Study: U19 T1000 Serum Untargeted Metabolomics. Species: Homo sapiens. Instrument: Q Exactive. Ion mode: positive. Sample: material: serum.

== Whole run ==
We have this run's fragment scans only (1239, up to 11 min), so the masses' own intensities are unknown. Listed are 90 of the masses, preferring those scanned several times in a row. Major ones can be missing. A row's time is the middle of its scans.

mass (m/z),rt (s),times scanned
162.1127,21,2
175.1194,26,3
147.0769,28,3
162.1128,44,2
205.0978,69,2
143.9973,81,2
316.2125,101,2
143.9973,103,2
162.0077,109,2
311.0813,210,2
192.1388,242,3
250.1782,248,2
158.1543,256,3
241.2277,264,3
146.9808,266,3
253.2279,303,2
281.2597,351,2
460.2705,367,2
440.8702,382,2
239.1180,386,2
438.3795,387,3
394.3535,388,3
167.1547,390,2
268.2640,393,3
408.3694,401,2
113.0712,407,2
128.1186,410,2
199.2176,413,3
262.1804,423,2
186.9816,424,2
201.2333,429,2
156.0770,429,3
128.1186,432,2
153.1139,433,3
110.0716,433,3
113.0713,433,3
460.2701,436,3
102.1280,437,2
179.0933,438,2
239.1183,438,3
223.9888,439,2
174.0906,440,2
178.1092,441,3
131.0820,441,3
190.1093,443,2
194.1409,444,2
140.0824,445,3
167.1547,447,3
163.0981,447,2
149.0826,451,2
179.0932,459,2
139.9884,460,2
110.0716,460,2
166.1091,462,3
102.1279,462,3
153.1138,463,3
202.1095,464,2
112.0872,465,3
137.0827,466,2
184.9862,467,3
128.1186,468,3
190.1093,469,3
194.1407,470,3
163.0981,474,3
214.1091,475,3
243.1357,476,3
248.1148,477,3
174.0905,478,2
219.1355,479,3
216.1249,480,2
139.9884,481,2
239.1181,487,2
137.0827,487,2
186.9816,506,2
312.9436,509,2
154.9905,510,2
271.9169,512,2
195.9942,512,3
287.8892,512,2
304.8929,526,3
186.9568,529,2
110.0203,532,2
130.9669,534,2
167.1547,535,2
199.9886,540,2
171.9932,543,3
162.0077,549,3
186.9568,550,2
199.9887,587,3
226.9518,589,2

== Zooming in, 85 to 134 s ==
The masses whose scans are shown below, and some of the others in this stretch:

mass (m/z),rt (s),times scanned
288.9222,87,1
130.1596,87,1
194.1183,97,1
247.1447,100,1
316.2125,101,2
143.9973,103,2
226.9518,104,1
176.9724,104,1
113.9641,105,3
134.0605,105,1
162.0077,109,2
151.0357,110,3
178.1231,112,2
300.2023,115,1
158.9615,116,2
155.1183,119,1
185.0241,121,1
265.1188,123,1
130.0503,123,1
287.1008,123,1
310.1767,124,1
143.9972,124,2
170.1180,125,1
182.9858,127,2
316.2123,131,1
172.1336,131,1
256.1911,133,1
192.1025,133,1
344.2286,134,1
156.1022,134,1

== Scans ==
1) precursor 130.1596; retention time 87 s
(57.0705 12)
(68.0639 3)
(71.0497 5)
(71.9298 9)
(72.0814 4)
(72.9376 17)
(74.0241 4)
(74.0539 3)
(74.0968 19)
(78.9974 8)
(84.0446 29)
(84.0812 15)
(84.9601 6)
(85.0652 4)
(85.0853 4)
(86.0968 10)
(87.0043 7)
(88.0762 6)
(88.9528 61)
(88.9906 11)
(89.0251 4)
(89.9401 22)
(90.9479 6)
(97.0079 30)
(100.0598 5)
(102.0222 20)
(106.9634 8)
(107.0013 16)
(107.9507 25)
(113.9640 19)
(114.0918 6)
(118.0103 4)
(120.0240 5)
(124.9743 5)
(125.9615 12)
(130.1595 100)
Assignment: Tentative composition C8H20N+. A better scan would help confirm this. Some main peaks are unassigned, so the spectrum may be mixed.

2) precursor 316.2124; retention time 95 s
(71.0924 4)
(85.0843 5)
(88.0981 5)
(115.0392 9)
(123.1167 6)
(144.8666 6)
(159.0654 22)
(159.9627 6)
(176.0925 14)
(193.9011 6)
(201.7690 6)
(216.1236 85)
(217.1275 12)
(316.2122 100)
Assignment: Tentatively COC(=O)CCC(=O)OCCN1C(C)(C)CC(O)CC1(C)C (C16H29NO5, [M+H]+). Confidence 0.61.
Peak assignments:
  115.0392 = C5H7O3+
  123.1167 = C9H15+
  159.0654 = C7H11O4+
  176.0925 = C7H14NO4+
  216.1236 = C10H18NO4+
  316.2122 = precursor
Possible structures for C16H29NO5 [M+H]+ (probability):
  COC(=O)CCC(=O)OCCN1C(C)(C)CC(O)CC1(C)C (0.61)
  C=C(CC(=O)OC)OOCCN1C(C)(C)CC(O)CC1(C)C (0.06)
  COC(=O)CCC(=O)OCCN1C(C)(C)CCC(O)C1(C)C (0.03)
  other (0.30)

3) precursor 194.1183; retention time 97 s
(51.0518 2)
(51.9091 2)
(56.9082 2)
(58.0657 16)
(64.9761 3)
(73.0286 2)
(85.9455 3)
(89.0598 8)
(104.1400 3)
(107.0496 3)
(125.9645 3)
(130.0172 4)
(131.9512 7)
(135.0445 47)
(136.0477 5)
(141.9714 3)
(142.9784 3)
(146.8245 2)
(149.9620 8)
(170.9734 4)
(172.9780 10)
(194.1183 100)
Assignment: Tentative composition C11H16NO2+. Confidence 0.66.
Peak assignments:
  58.0657 = C3H8N+
  73.0286 = C3H5O2+
  107.0496 = C7H7O+ loss of C4H9NO
  135.0445 = C8H7O2+ loss of C3H9N
  194.1183 = precursor
Possible structures for C11H16NO2 [M]+ (probability):
  (3-carboxyphenyl)methyl-trimethylazanium, C[N+](C)(C)Cc1cccc(C(=O)O)c1 (0.40)
  (4-carboxyphenyl)methyl-trimethylazanium, C[N+](C)(C)Cc1ccc(C(=O)O)cc1 (0.05)
  other (0.55)

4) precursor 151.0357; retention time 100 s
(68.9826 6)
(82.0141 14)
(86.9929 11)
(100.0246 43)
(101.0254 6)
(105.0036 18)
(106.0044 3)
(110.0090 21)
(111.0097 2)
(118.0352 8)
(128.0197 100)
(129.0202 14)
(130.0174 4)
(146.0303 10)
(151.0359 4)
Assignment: Likely magnesium adduct ion: MgC5H7N2O2+. Confidence 0.79.

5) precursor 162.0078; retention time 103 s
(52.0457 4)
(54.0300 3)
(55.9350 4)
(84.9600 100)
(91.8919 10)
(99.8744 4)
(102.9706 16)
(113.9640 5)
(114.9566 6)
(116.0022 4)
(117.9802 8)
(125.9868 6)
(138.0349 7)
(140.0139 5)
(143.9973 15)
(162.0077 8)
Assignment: Likely inorganic or metal-containing ion. Confidence 0.80.

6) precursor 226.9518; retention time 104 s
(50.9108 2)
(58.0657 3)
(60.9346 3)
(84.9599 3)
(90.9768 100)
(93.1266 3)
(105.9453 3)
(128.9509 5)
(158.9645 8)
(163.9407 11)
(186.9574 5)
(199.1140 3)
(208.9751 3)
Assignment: Likely salt cluster ion. Confidence 0.80.

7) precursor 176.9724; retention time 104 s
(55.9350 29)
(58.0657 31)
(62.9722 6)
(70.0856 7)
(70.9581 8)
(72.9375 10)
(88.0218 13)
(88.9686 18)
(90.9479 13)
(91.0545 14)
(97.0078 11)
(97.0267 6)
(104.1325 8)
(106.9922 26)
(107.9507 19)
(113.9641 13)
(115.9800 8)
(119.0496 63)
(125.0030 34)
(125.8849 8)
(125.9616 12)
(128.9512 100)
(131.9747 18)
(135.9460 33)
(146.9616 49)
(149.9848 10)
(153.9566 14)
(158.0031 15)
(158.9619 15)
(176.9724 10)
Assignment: Likely inorganic or metal-containing ion. Confidence 0.80.

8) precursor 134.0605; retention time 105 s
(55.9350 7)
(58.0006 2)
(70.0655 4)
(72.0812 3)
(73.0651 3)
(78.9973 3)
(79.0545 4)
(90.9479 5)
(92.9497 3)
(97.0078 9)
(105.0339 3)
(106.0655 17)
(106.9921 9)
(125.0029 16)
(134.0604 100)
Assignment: Composition C8H8NO+; not identified further.

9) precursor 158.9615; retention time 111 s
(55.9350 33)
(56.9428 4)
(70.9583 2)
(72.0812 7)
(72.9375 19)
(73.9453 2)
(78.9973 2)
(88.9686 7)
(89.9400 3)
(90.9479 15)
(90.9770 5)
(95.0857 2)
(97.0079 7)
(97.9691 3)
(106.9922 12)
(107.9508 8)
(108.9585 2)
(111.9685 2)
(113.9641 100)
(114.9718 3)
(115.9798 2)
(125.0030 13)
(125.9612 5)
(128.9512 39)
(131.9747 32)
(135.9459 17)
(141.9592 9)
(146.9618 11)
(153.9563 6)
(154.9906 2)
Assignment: Likely salt cluster ion. Confidence 0.80.

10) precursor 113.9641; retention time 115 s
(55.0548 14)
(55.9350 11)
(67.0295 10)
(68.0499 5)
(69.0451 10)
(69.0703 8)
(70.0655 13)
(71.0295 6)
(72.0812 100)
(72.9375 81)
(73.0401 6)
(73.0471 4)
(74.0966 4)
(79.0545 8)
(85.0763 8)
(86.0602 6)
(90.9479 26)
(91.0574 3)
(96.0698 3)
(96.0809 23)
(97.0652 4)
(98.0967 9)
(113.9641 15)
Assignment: Likely iron adduct ion: FeC2H4NO+. A better scan would help confirm this. Confidence 0.95.

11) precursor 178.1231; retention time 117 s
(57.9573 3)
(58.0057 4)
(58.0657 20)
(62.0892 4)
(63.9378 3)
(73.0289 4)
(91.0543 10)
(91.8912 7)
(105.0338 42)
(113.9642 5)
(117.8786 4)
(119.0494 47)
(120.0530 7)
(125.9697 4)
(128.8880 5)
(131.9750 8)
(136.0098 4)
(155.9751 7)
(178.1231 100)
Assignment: Composition C11H16NO+; not identified further. A better scan would help confirm this. Confidence 0.98.
Peak assignments:
  58.0657 = C3H8N+
  91.0543 = C7H7+ loss of C4H9NO
  105.0338 = C7H5O+ loss of C4H11N
  119.0494 = C8H7O+ loss of C3H9N
  178.1231 = precursor

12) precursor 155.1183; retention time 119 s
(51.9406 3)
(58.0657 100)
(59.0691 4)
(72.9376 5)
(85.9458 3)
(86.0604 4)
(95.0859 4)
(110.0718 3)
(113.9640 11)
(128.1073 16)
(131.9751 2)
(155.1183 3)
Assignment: Ion C8H15N2O+, likely [M+H]+ of C8H14N2O; structure open. Confidence 0.80.
Peak assignments:
  58.0657 = C3H8N+ loss of C5H7NO
  128.1073 = C7H14NO+ loss of HCN
  155.1183 = precursor
Possible structures for C8H14N2O [M+H]+ (probability):
  N-(2-cyanopropan-2-yl)-2-methylpropanamide, CC(C)C(=O)NC(C)(C)C#N (0.09)
  N-(1-cyanopropyl)butanamide, CCCC(=O)NC(C#N)CC (0.07)
  N-(1-cyanopropyl)-2-methylpropanamide, CCC(C#N)NC(=O)C(C)C (0.06)
  other (0.78)

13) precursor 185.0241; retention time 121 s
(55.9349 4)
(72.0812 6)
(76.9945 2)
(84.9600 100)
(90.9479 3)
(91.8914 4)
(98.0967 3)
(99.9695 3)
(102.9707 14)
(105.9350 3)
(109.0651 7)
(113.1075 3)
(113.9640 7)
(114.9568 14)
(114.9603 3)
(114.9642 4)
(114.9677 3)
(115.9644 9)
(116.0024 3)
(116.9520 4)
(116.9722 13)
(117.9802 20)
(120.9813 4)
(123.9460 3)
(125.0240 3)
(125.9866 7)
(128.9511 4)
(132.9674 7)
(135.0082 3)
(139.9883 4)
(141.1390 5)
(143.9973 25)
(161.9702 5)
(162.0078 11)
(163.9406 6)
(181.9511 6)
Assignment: Likely inorganic or metal-containing ion. Confidence 0.80.

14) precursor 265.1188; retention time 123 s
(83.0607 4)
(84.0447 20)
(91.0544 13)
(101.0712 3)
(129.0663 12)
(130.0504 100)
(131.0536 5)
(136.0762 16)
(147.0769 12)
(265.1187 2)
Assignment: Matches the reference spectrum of Phenylacetylglutamine. Formula C13H16N2O4, ion [M+H]+, structure NC(=O)CCC(NC(=O)Cc1ccccc1)C(=O)O.
Peak assignments:
  83.0607 = C4H7N2+
  84.0447 = C4H6NO+
  91.0544 = C7H7+ benzyl/tropylium
  101.0712 = C4H9N2O+
  129.0663 = C5H9N2O2+
  130.0504 = C5H8NO3+ (*C(CCC(N)=O)C(=O)O)
  136.0762 = C8H10NO+ (*NC(=O)Cc1ccccc1)
  147.0769 = C5H11N2O3+ (*NC(CCC(N)=O)C(=O)O)
  265.1187 = precursor

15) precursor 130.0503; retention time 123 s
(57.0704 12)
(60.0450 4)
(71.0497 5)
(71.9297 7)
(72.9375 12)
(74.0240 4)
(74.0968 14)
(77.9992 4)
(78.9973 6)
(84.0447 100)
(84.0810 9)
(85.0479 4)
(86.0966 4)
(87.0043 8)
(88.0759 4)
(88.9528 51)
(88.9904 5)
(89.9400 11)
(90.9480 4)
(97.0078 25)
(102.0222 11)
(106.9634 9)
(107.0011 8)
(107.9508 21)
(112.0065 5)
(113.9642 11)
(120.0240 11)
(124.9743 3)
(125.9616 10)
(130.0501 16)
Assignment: Composition C5H8NO3+; not identified further. May be an in-source fragment.

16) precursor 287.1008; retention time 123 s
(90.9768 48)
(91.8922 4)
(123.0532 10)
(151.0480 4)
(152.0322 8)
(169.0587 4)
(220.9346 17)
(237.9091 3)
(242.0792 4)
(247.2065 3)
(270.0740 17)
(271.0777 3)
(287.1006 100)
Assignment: Elutes with scan 14, and together they fit one molecule, C13H16N2O4, as [M+H]+ there and [M+Na]+ here. Phenylacetylglutamine, NC(=O)CCC(NC(=O)Cc1ccccc1)C(=O)O; C13H16N2O4, [M+Na]+. No standard was run.

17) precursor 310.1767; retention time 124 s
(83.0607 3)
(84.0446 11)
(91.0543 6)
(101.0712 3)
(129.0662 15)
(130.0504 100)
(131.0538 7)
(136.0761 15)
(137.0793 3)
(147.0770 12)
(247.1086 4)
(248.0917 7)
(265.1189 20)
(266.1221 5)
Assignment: Tentative composition C15H24N3O4+. Confidence 0.89.
Peak assignments:
  84.0446 = C4H6NO+
  91.0543 = C7H7+
  129.0662 = C5H9N2O2+
  130.0504 = C5H8NO3+
  136.0761 = C8H10NO+
  147.0770 = C5H11N2O3+
  247.1086 = C13H15N2O3+
  265.1189 = C13H17N2O4+ loss of C2H7N

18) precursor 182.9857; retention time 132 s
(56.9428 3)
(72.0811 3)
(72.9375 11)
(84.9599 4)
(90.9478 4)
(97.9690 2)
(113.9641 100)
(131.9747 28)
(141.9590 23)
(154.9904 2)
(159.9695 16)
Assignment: Likely inorganic or metal-containing ion. Confidence 0.80.

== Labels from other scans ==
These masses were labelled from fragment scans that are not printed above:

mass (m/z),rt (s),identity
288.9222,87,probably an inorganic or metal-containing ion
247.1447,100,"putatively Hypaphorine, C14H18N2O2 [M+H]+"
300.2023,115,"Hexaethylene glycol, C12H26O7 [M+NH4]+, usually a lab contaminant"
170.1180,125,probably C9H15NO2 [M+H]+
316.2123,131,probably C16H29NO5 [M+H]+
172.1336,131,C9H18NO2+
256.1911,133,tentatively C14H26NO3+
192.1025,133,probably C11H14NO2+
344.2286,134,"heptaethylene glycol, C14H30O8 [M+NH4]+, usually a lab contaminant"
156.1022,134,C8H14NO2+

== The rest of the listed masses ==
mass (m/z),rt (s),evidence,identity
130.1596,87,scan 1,tentatively C8H20N+ (the spectrum may be mixed)
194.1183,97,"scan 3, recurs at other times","tentatively C11H16NO2+ (perhaps background, or a peak's tail)"
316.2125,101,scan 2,"tentatively COC(=O)CCC(=O)OCCN1C(C)(C)CC(O)CC1(C)C, C16H29NO5 [M+H]+, usually a lab contaminant"
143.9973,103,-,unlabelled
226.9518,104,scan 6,probably a salt cluster ion
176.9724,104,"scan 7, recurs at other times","probably an inorganic or metal-containing ion (perhaps background, or a peak's tail)"
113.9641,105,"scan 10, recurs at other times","probably an iron adduct ion (perhaps background, or a peak's tail)"
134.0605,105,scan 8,probably C8H8NO+
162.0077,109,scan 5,probably an inorganic or metal-containing ion
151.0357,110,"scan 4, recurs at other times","probably a magnesium adduct ion (perhaps background, or a peak's tail)"
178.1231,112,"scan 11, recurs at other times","probably C11H16NO+ (perhaps background, or a peak's tail)"
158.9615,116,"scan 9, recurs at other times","probably a salt cluster ion (perhaps background, or a peak's tail)"
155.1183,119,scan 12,probably C8H14N2O [M+H]+
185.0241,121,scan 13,probably an inorganic or metal-containing ion
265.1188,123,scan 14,"putatively Phenylacetylglutamine, C13H16N2O4 [M+H]+"
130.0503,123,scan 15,probably C5H8NO3+
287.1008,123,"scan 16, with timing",probably [M+Na]+ of the molecule that gives 265.1188 (putatively Phenylacetylglutamine)
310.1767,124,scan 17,tentatively C15H24N3O4+
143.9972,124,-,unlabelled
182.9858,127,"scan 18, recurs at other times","probably an inorganic or metal-containing ion (perhaps background, or a peak's tail)"

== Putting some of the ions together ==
- At 123 s, 2 masses probably come from one molecule, putatively Phenylacetylglutamine (C13H16N2O4): 265.1188 [M+H]+ and 287.1008 [M+Na]+.